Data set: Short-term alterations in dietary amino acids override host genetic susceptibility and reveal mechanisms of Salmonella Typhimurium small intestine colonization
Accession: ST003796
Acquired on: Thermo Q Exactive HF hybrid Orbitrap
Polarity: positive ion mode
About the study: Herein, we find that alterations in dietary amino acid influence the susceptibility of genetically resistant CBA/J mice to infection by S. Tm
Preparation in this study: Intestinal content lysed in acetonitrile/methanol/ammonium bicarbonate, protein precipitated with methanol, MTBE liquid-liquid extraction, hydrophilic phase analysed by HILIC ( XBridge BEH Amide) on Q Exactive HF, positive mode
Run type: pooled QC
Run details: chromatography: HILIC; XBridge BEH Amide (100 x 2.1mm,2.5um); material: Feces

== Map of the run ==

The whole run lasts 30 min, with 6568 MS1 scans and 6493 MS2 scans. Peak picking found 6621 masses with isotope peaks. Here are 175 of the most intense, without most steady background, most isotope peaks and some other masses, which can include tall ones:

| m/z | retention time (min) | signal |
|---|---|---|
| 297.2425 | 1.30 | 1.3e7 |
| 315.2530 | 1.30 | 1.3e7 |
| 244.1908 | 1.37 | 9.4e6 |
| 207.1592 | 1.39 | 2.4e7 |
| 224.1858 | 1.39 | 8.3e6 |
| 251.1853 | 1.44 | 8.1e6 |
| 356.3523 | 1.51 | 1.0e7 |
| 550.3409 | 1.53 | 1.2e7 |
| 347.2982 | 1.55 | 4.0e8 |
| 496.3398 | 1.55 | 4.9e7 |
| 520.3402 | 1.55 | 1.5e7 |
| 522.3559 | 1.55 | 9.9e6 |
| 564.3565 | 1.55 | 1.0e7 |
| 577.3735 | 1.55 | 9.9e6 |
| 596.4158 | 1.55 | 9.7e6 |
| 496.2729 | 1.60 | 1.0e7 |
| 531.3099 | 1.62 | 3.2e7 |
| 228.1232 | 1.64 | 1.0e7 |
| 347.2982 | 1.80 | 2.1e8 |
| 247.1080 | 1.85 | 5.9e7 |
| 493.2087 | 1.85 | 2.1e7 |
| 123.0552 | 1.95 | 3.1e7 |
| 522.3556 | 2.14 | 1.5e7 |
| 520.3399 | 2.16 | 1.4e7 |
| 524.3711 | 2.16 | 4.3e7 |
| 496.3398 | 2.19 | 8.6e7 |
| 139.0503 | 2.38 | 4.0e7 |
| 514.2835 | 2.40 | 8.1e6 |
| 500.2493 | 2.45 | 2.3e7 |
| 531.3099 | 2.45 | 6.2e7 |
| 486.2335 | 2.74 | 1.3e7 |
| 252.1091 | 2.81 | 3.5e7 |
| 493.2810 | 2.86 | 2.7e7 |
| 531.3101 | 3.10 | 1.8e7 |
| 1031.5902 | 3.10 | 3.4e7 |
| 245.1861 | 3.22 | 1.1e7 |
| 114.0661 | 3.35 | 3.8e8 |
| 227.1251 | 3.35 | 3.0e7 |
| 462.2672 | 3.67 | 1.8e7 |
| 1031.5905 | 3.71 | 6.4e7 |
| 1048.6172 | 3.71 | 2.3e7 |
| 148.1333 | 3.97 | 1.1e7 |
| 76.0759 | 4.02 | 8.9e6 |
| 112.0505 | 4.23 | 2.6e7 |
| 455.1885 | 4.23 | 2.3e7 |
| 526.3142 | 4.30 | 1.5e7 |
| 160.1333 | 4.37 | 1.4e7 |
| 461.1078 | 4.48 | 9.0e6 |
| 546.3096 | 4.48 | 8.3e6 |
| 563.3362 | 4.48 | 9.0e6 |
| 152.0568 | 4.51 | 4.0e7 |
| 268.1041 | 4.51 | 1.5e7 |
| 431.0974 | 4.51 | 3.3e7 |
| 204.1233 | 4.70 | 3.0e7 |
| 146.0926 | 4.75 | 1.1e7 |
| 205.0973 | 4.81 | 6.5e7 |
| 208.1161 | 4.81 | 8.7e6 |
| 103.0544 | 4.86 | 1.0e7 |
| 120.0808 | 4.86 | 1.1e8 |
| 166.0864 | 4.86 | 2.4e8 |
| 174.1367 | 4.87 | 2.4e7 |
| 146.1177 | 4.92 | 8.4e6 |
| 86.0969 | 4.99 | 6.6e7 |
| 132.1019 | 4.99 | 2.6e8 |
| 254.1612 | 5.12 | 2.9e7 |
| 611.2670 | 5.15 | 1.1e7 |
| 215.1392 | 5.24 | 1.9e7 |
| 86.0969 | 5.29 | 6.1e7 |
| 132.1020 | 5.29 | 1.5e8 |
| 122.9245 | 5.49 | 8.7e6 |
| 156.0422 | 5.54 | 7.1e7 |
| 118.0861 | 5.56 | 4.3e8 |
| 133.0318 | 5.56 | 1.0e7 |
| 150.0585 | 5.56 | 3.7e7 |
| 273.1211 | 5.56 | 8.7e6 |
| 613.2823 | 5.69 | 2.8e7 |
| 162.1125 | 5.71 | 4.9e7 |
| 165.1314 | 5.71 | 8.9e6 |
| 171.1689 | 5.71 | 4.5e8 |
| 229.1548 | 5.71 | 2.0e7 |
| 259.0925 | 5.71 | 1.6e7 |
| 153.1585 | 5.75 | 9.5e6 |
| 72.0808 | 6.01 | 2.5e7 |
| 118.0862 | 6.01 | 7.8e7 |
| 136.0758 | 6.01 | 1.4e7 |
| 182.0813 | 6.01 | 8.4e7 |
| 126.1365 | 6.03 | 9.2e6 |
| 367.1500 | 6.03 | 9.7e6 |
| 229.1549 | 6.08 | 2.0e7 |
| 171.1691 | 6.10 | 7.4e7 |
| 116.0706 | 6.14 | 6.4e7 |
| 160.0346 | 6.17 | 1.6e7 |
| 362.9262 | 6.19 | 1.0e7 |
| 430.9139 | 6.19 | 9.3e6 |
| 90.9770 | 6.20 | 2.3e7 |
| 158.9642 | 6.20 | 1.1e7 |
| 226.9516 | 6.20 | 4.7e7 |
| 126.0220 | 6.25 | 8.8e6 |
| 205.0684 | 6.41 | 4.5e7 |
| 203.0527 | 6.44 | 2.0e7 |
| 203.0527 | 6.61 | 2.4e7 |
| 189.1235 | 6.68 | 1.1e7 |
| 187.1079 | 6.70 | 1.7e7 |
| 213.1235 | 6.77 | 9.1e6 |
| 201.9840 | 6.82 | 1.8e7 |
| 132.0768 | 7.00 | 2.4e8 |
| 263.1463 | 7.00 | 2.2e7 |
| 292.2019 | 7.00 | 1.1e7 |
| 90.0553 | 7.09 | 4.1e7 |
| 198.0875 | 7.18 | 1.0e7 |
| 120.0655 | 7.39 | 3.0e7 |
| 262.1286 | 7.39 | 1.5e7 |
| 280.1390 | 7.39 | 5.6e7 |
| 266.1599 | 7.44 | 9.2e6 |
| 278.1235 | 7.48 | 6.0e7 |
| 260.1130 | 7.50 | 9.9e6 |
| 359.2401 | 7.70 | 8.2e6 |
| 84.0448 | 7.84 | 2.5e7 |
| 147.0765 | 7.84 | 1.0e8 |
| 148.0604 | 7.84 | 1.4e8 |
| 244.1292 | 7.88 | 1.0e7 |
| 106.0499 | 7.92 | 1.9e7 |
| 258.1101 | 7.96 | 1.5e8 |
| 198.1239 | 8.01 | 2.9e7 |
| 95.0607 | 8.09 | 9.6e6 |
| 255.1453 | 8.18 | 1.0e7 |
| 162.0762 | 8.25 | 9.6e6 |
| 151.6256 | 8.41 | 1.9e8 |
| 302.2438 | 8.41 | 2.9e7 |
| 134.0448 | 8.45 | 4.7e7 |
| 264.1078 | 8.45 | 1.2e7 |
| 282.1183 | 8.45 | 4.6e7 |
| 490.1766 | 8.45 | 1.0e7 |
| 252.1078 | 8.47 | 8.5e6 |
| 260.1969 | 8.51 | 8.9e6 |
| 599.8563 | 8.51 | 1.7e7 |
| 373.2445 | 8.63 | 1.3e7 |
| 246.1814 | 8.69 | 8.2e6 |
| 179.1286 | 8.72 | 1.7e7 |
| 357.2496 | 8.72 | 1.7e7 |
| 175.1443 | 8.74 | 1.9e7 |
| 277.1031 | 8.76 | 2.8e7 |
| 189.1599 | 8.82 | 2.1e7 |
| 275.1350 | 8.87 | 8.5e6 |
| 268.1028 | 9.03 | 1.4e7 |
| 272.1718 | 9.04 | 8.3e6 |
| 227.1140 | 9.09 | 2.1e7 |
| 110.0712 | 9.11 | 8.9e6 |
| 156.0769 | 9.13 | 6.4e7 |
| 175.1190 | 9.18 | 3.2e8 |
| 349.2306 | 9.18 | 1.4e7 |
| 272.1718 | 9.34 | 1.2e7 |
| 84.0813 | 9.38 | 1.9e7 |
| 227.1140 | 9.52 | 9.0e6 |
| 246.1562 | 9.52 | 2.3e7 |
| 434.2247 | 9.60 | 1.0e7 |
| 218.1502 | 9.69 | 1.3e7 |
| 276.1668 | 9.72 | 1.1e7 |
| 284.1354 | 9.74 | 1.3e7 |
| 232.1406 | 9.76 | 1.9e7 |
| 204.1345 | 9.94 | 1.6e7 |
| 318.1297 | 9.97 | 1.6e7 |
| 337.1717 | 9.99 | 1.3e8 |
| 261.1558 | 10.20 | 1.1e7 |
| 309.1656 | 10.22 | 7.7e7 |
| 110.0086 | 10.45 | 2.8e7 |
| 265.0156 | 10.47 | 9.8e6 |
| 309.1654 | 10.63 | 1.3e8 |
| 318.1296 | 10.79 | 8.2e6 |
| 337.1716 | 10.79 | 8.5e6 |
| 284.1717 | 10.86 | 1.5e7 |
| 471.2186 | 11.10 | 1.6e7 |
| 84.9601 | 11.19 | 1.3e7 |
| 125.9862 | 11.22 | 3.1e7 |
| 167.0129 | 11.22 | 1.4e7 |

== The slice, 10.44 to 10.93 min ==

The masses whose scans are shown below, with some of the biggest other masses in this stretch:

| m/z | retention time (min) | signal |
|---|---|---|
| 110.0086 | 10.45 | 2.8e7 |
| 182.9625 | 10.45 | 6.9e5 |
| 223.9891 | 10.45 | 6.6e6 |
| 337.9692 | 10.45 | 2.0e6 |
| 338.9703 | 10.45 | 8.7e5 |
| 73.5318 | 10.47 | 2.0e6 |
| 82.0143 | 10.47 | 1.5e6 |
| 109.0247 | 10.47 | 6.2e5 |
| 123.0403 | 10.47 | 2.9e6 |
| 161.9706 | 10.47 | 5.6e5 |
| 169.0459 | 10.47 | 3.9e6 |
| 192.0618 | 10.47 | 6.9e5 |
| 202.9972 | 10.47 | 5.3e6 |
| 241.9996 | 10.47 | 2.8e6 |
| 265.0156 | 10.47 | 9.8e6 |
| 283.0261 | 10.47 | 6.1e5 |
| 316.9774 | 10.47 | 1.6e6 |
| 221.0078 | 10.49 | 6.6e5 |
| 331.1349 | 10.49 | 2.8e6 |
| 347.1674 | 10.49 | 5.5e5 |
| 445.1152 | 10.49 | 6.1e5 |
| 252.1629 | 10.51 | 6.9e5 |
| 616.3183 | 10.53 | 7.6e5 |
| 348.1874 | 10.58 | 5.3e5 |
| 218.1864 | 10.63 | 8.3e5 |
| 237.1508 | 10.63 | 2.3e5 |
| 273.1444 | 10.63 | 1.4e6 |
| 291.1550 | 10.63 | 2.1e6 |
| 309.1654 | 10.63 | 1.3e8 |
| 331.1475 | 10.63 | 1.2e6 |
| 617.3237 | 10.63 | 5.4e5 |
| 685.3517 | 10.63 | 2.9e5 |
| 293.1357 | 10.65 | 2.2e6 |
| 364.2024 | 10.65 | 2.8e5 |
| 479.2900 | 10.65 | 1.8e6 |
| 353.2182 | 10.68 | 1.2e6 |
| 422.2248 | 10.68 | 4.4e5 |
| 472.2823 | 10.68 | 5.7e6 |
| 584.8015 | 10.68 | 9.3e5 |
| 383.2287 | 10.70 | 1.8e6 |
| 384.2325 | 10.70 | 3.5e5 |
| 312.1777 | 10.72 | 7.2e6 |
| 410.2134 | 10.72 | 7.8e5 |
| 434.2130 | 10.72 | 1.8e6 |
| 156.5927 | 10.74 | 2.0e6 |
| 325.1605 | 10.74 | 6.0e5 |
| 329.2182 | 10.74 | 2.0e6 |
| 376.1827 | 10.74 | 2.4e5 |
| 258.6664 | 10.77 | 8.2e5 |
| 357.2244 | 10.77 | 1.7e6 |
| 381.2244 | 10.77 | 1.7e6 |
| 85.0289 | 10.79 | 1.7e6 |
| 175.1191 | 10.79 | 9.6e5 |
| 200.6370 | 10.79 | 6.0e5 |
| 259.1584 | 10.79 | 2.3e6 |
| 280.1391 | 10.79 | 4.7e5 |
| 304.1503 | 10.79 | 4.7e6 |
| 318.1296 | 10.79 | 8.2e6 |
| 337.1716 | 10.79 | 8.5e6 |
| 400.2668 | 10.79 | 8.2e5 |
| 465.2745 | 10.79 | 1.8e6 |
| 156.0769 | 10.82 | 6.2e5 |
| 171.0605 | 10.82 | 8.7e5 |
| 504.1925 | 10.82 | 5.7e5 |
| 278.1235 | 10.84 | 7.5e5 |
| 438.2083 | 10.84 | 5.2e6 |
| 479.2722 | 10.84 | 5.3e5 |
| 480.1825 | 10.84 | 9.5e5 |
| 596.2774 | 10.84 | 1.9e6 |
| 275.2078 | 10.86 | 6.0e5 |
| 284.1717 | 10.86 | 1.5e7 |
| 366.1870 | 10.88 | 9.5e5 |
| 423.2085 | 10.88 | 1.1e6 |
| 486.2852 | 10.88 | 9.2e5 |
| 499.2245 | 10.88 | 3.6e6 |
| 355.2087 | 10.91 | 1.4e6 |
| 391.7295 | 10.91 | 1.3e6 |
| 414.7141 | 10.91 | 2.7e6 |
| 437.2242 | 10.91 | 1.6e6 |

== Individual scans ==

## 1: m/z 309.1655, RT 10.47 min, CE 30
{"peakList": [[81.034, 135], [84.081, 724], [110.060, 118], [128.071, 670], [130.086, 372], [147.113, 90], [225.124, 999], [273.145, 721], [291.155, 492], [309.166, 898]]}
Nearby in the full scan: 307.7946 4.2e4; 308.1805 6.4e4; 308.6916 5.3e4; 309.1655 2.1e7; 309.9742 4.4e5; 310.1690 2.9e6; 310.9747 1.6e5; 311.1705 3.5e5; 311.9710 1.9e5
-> Neutral losses: H4O2 (two waters) to 273.145. Putatively fructosyl-lysine (C12H24N2O7, [M+H]+): O=C(CNCCCCC(N)C(=O)O)C(O)C(O)C(O)CO. Belongs to Carboxylic acids and derivatives.

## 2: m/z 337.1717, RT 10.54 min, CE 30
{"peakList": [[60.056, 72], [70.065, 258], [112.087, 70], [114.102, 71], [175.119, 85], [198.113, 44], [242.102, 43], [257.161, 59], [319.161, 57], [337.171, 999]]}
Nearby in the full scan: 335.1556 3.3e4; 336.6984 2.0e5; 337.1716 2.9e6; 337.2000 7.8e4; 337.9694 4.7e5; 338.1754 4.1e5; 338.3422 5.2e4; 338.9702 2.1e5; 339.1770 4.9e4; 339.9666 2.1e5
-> Fragment formulas: 175.119 C6H15N4O2+, 114.102 C5H12N3+, 112.087 C5H10N3+, 70.065 C4H8N+. Ion C12H25N4O7+, likely [M+H]+ of C12H24N4O7; structure open.
Structure candidates for C12H24N4O7 [M+H]+, most likely first: N2-Fructopyranosylarginine, N=C(N)NCCCC(NCC1(O)OCC(O)C(O)C1O)C(=O)O (0.22); NC(N)=NCCCC(NCC(=O)C(O)C(O)C(O)CO)C(=O)O (0.09); NC(N)=NCCCC(NC1C(O)OC(CO)C(O)C1O)C(=O)O (0.05); not listed (0.64)

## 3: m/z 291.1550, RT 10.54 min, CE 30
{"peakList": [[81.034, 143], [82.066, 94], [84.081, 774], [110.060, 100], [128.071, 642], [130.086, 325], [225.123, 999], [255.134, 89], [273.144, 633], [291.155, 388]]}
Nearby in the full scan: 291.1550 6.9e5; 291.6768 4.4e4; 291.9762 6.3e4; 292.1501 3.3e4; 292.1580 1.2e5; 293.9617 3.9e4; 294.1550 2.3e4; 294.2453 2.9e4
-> Appears at about the same time as scan 1, and together they fit one molecule, C12H24N2O7, as [M+H]+ there and [M+H-H2O]+ here. So this ion is probably C12H23N2O6+.

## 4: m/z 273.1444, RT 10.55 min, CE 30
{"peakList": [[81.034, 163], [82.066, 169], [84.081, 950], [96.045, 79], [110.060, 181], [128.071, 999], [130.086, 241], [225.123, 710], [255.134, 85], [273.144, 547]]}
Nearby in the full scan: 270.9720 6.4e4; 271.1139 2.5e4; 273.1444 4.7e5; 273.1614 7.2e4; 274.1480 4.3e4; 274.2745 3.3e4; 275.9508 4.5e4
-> Elutes with scan 1, and the two masses fit one molecule, C12H24N2O7, as [M+H]+ there and [M+H-2H2O]+ here. The ion is then C12H21N2O5+.

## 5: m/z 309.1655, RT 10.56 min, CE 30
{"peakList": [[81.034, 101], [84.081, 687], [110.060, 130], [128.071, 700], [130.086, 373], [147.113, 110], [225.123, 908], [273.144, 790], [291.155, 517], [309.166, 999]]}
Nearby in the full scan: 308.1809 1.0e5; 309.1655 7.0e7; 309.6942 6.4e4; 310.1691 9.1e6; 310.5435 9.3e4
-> The precursor loses H4O2 (two waters) to 273.144. [M+H]+, C12H24N2O7, NC(CCCCNCC(=O)C(O)C(O)C(O)CO)C(=O)O, fructosyl-lysine [level 2]

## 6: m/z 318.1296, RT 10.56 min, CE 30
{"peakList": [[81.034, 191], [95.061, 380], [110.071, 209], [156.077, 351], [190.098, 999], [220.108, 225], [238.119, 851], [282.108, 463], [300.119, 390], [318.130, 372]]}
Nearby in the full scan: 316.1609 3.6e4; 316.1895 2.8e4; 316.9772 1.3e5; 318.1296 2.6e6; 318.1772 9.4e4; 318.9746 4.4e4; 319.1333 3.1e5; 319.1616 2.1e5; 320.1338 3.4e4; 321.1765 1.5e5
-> Assigned product ions: 238.119 C11H16N3O3+, 190.098 C10H12N3O+. Ion C12H20N3O7+, likely [M+H]+ of C12H19N3O7; structure open. Class: Carboxylic acids and derivatives.
Structure candidates for C12H19N3O7 [M+H]+, most likely first: <small>D</small>-Fructose-<small>L</small>-histidine, O=C(O)C(Cc1cnc[nH]1)NCC(=O)C(O)C(O)C(O)CO (0.20); N-(1-Deoxy-1-fructosyl)histidine, O=C(O)C(Cc1c[nH]cn1)NCC1(O)OC(CO)C(O)C1O (0.12); O=C(O)C(Cc1cnc[nH]1)NCC1(O)OCC(O)C(O)C1O (0.05); not listed (0.63)

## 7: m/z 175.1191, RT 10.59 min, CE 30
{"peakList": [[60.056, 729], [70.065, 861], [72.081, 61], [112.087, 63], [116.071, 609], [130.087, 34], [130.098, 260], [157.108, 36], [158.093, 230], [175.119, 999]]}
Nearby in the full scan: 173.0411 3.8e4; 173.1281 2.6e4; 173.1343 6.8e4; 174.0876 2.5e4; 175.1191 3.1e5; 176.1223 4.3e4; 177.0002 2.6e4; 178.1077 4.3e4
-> Comes out with scan 2, which has this ion among its fragments, so it may be a piece formed before the scan. Without that clue: Assigned product ions: 116.071 C5H10NO2+, 70.065 C4H8N+. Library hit: Arginine; C6H14N4O2; [M+H]+; N=C(N)NCCCC(N)C(=O)O. Isomers are not excluded.

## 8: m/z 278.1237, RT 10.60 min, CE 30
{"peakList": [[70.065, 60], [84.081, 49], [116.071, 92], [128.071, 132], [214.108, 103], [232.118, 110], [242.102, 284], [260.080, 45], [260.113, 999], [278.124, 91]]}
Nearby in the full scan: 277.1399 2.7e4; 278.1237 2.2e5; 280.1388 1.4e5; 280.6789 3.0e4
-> Fragment formulas: 260.113 C11H18NO6+, 242.102 C11H16NO5+, 128.071 C6H10NO2+. Ion C11H20NO7+, likely [M+H]+ of C11H19NO7; structure open. Class: Carboxylic acids and derivatives.
Structure candidates for C11H19NO7 [M+H]+, most likely first: N-(1-Deoxy-1-fructosyl)proline, O=C(O)C1CCCN1CC1(O)OC(CO)C(O)C1O (0.18); O=C(O)C1CCCN1CC1(O)OCC(O)C(O)C1O (0.16); O=C(OCC1OC(O)C(O)C(O)C1O)C1CCCN1 (0.04); O=CC(O)C(O)C(O)C(O)CN1CCCC1C(=O)O (in silico) (0.04); not listed (0.58)

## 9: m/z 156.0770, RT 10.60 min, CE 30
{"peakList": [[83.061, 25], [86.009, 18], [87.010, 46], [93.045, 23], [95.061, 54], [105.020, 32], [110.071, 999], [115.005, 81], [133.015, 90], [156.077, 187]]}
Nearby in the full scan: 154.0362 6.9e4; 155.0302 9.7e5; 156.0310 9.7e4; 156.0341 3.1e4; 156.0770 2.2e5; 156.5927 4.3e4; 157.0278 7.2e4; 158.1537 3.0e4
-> Losses: CH2O2 (formic acid (or H2O + CO)) to 110.071. Characteristic ions: 110.071 histidine immonium. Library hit: histidine; C6H9N3O2; [M+H]+; NC(Cc1cnc[nH]1)C(=O)O. A positional isomer or stereoisomer could give the same spectrum. Compound class: Organic acids and derivatives > Carboxylic acids and derivatives.

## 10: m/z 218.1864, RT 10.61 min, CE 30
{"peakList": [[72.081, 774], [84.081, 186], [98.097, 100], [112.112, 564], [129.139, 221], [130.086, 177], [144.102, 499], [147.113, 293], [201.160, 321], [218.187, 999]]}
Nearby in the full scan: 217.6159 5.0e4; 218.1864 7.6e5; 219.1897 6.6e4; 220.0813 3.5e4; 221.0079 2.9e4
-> Ion C10H24N3O2+, likely [M+H]+ of C10H23N3O2; structure open.
Structure candidates for C10H23N3O2 [M+H]+, most likely first: Spermic acid 1, NCCCNCCCCNCCC(=O)O (0.08); NCCCCNCCCNCCC(=O)O (in silico) (0.04); N-[4-(3-aminopropylamino)butyl]-2-hydroxypropanamide, CC(O)C(=O)NCCCCNCCCN (in silico) (0.03); not listed (0.85)

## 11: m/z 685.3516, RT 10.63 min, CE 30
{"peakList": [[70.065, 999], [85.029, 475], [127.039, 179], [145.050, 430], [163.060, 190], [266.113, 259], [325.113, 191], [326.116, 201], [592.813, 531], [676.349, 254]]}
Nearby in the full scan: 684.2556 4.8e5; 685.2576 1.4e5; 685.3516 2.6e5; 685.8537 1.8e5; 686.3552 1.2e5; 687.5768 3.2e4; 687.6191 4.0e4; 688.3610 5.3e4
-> By mass alone: 163.060 C6H11O5+, 145.050 C6H9O4+, 127.039 C6H7O3+, 85.029 C4H5O2+, 70.065 C4H8N+. Often a marker: 163.060 (hexose oxonium), 70.065 (proline immonium); isomers are possible. The spectrum may be mixed.

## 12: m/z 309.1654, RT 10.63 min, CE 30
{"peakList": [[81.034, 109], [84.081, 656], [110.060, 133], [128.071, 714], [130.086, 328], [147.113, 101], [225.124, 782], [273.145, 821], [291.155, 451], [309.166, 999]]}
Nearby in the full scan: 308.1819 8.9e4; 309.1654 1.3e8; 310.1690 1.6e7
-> The precursor loses H4O2 (two waters) to 273.145. fructosyl-lysine, C12H24N2O7, [M+H]+, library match (level 2). SMILES NC(CCCCNCC(=O)C(O)C(O)C(O)CO)C(=O)O Regioisomers cannot be ruled out by MS2. Compound class: Organic acids and derivatives > Carboxylic acids and derivatives.

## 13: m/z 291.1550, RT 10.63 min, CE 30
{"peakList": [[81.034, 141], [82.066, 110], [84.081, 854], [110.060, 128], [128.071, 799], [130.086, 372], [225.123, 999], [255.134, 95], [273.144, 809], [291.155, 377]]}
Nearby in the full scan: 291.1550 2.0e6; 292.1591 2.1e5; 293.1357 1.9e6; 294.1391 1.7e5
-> Comes out with scan 1, and the two masses fit one molecule, C12H24N2O7, as [M+H]+ there and [M+H-H2O]+ here. So this ion is probably C12H23N2O6+.

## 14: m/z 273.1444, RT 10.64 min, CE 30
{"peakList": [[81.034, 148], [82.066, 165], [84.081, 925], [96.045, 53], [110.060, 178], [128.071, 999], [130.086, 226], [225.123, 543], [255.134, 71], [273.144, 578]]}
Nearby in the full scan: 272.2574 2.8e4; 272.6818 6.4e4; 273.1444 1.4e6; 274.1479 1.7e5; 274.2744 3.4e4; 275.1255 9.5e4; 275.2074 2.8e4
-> Appears at about the same time as scan 1, and the two masses fit one molecule, C12H24N2O7, as [M+H]+ there and [M+H-2H2O]+ here. So this ion is probably C12H21N2O5+.

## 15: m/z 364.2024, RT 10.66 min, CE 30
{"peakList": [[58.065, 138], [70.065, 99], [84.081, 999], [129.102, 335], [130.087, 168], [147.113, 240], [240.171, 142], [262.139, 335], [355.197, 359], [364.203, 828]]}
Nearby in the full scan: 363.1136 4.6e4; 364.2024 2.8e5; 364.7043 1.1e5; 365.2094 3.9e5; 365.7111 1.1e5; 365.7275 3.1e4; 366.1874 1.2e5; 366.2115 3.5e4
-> By mass alone: 147.113 C6H15N2O2+, 130.087 C6H12NO2+, 129.102 C6H13N2O+, 84.081 C5H10N+, 58.065 C3H8N+. Often a marker: 84.081 (lysine or pipecolate immonium); isomers are possible.

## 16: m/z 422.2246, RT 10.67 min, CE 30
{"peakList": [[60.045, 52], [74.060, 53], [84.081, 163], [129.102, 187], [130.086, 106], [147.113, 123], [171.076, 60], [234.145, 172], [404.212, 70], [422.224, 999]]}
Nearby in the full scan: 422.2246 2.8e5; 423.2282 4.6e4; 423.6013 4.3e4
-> Assigned ions: 234.145 C9H20N3O4+, 171.076 C7H11N2O3+, 147.113 C6H15N2O2+, 130.086 C6H12NO2+, 129.102 C6H13N2O+, 84.081 C5H10N+. Ion C16H32N5O8+, likely [M+H]+ of C16H31N5O8; structure open. Class: Polypeptides.
Structure candidates for C16H31N5O8 [M+H]+, most likely first: CC(O)C(N)C(=O)NC(CO)C(=O)NC(CO)C(=O)NC(CCCCN)C(=O)O (in silico) (0.17); not listed (0.83)

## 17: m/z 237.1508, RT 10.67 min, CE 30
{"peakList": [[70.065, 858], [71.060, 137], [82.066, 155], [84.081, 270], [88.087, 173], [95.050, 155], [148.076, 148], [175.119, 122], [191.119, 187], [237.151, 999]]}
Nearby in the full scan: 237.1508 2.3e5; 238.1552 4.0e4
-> By mass alone: 95.050 C6H7O+, 88.087 C3H10N3+.

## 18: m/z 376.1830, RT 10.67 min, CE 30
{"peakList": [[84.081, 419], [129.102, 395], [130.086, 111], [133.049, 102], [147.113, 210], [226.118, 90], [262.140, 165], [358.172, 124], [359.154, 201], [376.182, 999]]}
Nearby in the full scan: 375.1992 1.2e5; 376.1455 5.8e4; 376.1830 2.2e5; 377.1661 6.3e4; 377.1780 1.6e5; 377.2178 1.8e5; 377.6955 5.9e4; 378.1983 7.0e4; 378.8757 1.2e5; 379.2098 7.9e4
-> Assigned ions: 129.102 C6H13N2O+, 84.081 C5H10N+. Level 4: C14H25N5O7 | [M+H]+.

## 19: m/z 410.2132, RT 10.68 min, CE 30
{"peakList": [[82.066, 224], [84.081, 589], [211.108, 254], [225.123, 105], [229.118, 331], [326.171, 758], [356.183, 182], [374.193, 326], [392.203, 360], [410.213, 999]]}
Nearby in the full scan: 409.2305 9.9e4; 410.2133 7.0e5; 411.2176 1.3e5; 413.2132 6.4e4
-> Peaks explained: 392.203 C16H30N3O8+, 374.193 C16H28N3O7+, 326.171 C15H24N3O5+, 229.118 C10H17N2O4+, 211.108 C10H15N2O3+, 84.081 C5H10N+. Ion C16H32N3O9+, likely [M+H]+ of C16H31N3O9; structure open. Class: Carboxylic acids and derivatives.

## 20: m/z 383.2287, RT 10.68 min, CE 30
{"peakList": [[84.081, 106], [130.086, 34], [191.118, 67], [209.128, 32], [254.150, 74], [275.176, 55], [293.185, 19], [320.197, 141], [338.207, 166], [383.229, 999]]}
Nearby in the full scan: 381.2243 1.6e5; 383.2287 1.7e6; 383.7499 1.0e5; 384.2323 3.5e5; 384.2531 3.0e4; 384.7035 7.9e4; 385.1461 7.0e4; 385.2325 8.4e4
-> Fragment formulas: 338.207 C17H28N3O4+, 320.197 C17H26N3O3+, 275.176 C16H23N2O2+, 254.150 C12H20N3O3+, 191.118 C11H15N2O+, 84.081 C5H10N+. Ion C18H31N4O5+, likely [M+H]+ of C18H30N4O5; structure open. Class: Carboxylic acids and derivatives.

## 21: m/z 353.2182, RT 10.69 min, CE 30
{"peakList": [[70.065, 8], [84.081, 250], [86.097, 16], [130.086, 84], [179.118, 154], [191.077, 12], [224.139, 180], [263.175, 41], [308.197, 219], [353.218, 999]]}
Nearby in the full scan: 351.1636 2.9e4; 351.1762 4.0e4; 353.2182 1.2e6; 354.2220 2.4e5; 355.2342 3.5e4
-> Assigned ions: 308.197 C16H26N3O3+, 224.139 C11H18N3O2+, 179.118 C10H15N2O+, 84.081 C5H10N+. Ion formula C17H29N4O4+; adduct and structure open. Class: Carboxylic acids and derivatives.

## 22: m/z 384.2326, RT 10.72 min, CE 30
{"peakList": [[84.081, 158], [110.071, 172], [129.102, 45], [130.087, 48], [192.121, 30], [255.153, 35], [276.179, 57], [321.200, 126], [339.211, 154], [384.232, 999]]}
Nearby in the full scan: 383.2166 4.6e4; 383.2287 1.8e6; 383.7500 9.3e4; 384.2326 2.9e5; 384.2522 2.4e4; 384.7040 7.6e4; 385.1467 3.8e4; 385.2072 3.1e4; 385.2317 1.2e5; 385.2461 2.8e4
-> Losses from the precursor: CH3NO to 339.211. Ion C18H31N4O5+, likely [M+H]+ of C18H30N4O5; structure open. Class: Carboxylic acids and derivatives. What was isolated is the M+1 isotope of that ion.

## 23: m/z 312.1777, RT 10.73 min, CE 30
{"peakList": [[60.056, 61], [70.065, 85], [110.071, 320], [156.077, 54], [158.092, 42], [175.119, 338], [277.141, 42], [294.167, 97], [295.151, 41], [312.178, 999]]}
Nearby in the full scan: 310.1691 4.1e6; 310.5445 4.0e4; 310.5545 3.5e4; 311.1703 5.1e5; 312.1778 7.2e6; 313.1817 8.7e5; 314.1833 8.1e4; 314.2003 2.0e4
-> Assigned ions: 175.119 C6H15N4O2+, 110.071 C5H8N3+. Ion C12H22N7O3+, likely [M+H]+ of C12H21N7O3; structure open. Class: Carboxylic acids and derivatives.

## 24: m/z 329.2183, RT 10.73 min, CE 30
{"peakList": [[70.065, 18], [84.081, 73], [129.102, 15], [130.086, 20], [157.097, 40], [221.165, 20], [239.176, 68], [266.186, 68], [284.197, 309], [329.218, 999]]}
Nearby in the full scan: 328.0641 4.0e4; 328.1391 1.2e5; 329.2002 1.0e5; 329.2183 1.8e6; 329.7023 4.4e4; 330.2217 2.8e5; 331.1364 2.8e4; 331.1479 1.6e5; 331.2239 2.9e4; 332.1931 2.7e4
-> Assigned ions: 284.197 C14H26N3O3+, 266.186 C14H24N3O2+, 84.081 C5H10N+. Ion formula C15H29N4O4+; adduct and structure open. Class: Carboxylic acids and derivatives.
Structure candidates for C15H28N4O4 [M+H]+, most likely first: NC(CCCCN=CCC=NCCCCC(N)C(=O)O)C(=O)O (in silico) (0.14); NC(CCCCN1C=CN(CCCCC(N)C(=O)O)C1)C(=O)O (0.09); CC(C=NCCCCC(N)C(=O)O)=NCCCCC(N)C(=O)O (in silico) (0.05); not listed (0.72)

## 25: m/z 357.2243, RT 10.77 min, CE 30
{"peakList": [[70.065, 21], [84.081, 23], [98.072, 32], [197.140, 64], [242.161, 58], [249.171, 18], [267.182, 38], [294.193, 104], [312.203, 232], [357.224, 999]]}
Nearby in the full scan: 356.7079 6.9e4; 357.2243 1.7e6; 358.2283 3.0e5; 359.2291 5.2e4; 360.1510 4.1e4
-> Fragment formulas: 312.203 C14H26N5O3+, 294.193 C14H24N5O2+, 267.182 C13H23N4O2+, 242.161 C10H20N5O2+, 197.140 C9H17N4O+, 98.072 C4H8N3+. Ion C15H29N6O4+, likely [M+H]+ of C15H28N6O4; structure open. Class: Carboxylic acids and derivatives.
Structure candidates for C15H28N6O4 [M+H]+, most likely first: CC1NC(=NCCCC(N)C(=O)O)NC1=NCCCCC(N)C(=O)O (0.45); not listed (0.55)

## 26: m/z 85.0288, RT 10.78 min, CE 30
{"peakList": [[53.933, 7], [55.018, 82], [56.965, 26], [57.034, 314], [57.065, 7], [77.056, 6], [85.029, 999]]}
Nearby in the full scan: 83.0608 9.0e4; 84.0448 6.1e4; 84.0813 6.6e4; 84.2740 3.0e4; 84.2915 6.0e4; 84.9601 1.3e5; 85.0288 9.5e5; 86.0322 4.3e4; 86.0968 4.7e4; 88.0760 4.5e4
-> Losses from the precursor: CO to 57.034, CH2O to 55.018. By mass alone: 57.034 C3H5O+, 55.018 C3H3O+.

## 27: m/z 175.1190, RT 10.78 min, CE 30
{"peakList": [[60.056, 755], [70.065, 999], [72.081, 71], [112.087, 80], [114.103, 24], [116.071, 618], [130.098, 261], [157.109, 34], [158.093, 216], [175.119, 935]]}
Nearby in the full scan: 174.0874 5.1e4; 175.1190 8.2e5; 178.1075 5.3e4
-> This mass peaks at the same time as that of scan 2, whose fragments include this mass, so it may be a piece broken off in the ion source. Without that clue: Fragments: 116.071 C5H10NO2+, 70.065 C4H8N+. Level 2: Arginine | C6H14N4O2 | [M+H]+ | N=C(N)NCCCC(N)C(=O)O Regioisomers cannot be ruled out by MS2. Compound class: Carboxylic acids and derivatives.

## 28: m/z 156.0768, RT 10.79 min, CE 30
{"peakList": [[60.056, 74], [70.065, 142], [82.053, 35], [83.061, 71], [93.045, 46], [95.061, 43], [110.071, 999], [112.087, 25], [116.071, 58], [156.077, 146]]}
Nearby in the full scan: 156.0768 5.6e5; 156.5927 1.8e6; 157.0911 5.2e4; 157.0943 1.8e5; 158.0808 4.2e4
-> Peaks explained: 112.087 C5H10N3+, 110.071 C5H8N3+, 95.061 C5H7N2+, 83.061 C4H7N2+, 70.065 C4H8N+. C6H9N3O2, seen as [M+H]+. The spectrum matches histidine, NC(Cc1cnc[nH]1)C(=O)O (MSI level 2). Isomers are not excluded.

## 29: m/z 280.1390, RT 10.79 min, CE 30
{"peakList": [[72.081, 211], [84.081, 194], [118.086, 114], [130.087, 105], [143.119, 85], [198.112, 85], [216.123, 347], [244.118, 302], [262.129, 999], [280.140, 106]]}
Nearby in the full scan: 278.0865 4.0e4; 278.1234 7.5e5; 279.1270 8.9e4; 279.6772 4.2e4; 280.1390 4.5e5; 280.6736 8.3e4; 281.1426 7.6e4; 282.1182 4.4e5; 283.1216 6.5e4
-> Assigned product ions: 262.129 C11H20NO6+, 216.123 C10H18NO4+. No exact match. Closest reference: a known compound, CC(C)(C)C(N)C(=O)OCC(=O)C(O)C(O)C(O)CO ([M+H]+ 294.1547), shifted by -14.0157 (-CH2). So [M+H]+ of C11H21NO7. The formula is firmer than the structure.

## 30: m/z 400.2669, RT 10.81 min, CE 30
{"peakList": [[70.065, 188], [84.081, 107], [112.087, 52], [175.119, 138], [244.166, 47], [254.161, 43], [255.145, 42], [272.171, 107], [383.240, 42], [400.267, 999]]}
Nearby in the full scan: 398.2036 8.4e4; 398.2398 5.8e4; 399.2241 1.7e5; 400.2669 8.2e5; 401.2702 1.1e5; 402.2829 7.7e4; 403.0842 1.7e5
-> Peaks explained: 175.119 C6H15N4O2+, 70.065 C4H8N+. Ion C17H34N7O4+, likely [M+H]+ of C17H33N7O4; structure open. Class: Polypeptides.
Structure candidates for C17H33N7O4 [M+H]+, most likely first: arginylprolyllysine, NCCCCC(NC(=O)C1CCCN1C(=O)C(N)CCCN=C(N)N)C(=O)O (0.46); not listed (0.54)

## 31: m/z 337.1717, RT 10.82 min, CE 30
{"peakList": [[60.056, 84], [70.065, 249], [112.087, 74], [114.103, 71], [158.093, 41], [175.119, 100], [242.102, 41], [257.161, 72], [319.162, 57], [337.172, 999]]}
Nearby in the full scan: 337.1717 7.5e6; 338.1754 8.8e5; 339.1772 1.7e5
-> Peaks explained: 175.119 C6H15N4O2+, 70.065 C4H8N+. Ion C12H25N4O7+, likely [M+H]+ of C12H24N4O7; structure open.
Structure candidates for C12H24N4O7 [M+H]+, most likely first: N2-Fructopyranosylarginine, N=C(N)NCCCC(NCC1(O)OCC(O)C(O)C1O)C(=O)O (0.22); NC(N)=NCCCC(NCC(=O)C(O)C(O)C(O)CO)C(=O)O (0.09); NC(N)=NCCCC(NC1C(O)OC(CO)C(O)C1O)C(=O)O (0.05); not listed (0.64)

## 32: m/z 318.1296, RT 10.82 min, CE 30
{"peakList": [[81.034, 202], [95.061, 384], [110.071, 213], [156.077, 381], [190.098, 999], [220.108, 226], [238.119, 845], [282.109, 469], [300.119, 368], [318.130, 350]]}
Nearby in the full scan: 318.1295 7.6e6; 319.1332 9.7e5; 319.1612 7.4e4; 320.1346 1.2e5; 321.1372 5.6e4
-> Fragments: 282.109 C12H16N3O5+, 238.119 C11H16N3O3+, 190.098 C10H12N3O+, 95.061 C5H7N2+. Ion C12H20N3O7+, likely [M+H]+ of C12H19N3O7; structure open. Class: Carboxylic acids and derivatives.
Structure candidates for C12H19N3O7 [M+H]+, most likely first: <small>D</small>-Fructose-<small>L</small>-histidine, O=C(O)C(Cc1cnc[nH]1)NCC(=O)C(O)C(O)C(O)CO (0.20); N-(1-Deoxy-1-fructosyl)histidine, O=C(O)C(Cc1c[nH]cn1)NCC1(O)OC(CO)C(O)C1O (0.12); O=C(O)C(Cc1cnc[nH]1)NCC1(O)OCC(O)C(O)C1O (0.05); not listed (0.63)

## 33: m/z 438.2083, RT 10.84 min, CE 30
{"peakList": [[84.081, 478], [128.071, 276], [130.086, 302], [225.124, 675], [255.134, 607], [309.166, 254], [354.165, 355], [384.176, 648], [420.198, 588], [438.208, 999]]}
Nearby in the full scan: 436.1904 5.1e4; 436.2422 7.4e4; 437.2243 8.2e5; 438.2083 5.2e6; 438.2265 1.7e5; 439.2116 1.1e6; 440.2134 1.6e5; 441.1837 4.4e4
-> Fragments: 384.176 C17H26N3O7+, 255.134 C12H19N2O4+, 225.124 C11H17N2O3+. Ion C17H32N3O10+, likely [M+H]+ of C17H31N3O10; structure open. Class: Carboxylic acids and derivatives.

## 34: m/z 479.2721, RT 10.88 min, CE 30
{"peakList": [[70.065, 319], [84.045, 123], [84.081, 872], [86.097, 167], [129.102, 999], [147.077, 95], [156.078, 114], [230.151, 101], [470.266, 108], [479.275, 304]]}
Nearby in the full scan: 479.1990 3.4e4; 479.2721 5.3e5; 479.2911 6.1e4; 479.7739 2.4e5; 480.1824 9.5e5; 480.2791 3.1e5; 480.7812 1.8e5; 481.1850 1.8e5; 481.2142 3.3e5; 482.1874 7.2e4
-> By mass alone: 129.102 C6H13N2O+, 84.081 C5H10N+, 70.065 C4H8N+. Often a marker: 84.081 (lysine or pipecolate immonium), 70.065 (proline immonium); isomers are possible.

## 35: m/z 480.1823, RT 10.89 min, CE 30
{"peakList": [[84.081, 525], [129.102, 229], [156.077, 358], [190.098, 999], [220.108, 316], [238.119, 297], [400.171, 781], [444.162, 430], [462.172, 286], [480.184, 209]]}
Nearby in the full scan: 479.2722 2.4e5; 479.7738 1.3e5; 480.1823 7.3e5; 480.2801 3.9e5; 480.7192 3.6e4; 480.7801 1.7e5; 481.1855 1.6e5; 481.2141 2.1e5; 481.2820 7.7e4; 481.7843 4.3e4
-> Peaks explained: 444.162 C18H26N3O10+, 400.171 C17H26N3O8+, 190.098 C10H12N3O+, 84.081 C5H10N+. Ion C18H30N3O12+, likely [M+H]+ of C18H29N3O12; structure open.

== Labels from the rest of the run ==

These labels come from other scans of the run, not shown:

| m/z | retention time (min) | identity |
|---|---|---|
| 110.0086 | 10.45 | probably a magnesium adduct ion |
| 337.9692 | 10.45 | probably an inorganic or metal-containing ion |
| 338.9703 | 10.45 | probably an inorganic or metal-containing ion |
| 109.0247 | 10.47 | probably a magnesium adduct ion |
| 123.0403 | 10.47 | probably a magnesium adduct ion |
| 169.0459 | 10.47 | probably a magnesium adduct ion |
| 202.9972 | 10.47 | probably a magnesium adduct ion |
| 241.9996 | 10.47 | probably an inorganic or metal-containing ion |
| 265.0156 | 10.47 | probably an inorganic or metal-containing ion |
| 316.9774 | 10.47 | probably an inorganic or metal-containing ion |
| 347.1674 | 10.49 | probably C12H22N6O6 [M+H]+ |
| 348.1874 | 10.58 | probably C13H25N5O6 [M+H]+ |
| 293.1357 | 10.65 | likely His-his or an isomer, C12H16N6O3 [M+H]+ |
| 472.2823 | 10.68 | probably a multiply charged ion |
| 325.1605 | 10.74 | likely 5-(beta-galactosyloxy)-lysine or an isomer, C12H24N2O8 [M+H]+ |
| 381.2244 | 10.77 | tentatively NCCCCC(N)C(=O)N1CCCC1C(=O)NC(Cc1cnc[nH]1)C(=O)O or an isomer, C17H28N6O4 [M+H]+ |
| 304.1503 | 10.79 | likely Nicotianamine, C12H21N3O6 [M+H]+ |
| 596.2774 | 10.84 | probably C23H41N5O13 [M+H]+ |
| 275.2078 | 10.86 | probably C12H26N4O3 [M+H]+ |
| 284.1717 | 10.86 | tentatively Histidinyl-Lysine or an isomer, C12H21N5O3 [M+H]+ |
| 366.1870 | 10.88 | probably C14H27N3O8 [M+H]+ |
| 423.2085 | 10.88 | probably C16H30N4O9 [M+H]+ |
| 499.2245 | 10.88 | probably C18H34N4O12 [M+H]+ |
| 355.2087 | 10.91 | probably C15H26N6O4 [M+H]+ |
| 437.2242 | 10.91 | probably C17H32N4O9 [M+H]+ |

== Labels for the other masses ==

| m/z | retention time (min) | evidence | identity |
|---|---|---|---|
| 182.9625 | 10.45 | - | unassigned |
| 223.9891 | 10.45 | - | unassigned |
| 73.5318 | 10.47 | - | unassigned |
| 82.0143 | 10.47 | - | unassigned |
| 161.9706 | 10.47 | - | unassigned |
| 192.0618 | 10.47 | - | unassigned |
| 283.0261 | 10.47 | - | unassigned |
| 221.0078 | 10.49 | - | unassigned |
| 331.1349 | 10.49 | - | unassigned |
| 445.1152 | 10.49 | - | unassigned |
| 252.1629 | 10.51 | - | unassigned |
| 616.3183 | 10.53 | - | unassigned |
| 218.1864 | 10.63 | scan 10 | probably C10H23N3O2 [M+H]+ |
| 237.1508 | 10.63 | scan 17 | unassigned |
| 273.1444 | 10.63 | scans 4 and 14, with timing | probably [M+H-2H2O]+ of the molecule that gives 309.1654 (putatively fructosyl-lysine) |
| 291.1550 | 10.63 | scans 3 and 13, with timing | probably [M+H-H2O]+ of the molecule that gives 309.1654 (putatively fructosyl-lysine) |
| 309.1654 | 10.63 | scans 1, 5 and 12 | putatively fructosyl-lysine, C12H24N2O7 [M+H]+ |
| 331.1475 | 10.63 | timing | probably [M+Na]+ of the molecule that gives 309.1654 (putatively fructosyl-lysine) |
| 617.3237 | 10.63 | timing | probably [2M+H]+ of the molecule that gives 309.1654 (putatively fructosyl-lysine) |
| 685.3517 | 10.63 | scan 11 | unassigned |
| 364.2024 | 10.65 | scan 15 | unassigned |
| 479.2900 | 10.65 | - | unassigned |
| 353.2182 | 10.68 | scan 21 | C17H29N4O4+ |
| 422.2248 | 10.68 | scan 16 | probably C16H31N5O8 [M+H]+ |
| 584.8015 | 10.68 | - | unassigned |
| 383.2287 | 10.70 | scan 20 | probably C18H30N4O5 [M+H]+ |
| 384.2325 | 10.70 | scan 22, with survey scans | probably an isotope peak of 383.2287 |
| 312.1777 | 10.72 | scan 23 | probably C12H21N7O3 [M+H]+ |
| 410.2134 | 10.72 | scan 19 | probably C16H31N3O9 [M+H]+ |
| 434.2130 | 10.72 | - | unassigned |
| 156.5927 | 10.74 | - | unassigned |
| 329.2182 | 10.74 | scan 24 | C15H29N4O4+ |
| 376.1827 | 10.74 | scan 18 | probably C14H25N5O7 [M+H]+ |
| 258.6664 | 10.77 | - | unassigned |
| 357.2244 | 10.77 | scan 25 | probably C15H28N6O4 [M+H]+ |
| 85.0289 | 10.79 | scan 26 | unassigned |
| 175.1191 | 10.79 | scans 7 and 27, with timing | putatively Arginine, C6H14N4O2 [M+H]+, though it may just be an in-source fragment of the molecule that gives 337.1716 (C12H24N4O7) |
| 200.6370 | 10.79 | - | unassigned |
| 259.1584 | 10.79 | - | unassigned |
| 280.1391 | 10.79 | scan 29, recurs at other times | probably C11H21NO7 [M+H]+ (perhaps background, or a peak's tail) |
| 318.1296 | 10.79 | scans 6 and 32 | probably C12H19N3O7 [M+H]+ |
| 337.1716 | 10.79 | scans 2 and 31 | probably C12H24N4O7 [M+H]+ |
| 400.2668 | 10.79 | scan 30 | probably C17H33N7O4 [M+H]+ |
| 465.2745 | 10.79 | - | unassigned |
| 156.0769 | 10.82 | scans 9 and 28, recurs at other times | putatively histidine, C6H9N3O2 [M+H]+ (perhaps background, or a peak's tail) |
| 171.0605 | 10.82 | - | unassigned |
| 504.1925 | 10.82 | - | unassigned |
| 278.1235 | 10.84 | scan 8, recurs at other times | probably C11H19NO7 [M+H]+ (perhaps background, or a peak's tail) |
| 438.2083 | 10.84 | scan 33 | probably C17H31N3O10 [M+H]+ |
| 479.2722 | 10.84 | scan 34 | unassigned |
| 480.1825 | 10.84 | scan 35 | probably C18H29N3O12 [M+H]+ |
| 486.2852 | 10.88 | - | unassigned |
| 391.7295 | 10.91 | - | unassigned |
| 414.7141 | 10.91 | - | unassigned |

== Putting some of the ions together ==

- At 10.63 min, 5 masses probably come from one molecule, putatively fructosyl-lysine (C12H24N2O7): 309.1654 [M+H]+, 331.1475 [M+Na]+, 291.1550 [M+H-H2O]+, 273.1444 [M+H-2H2O]+ and 617.3237 [2M+H]+.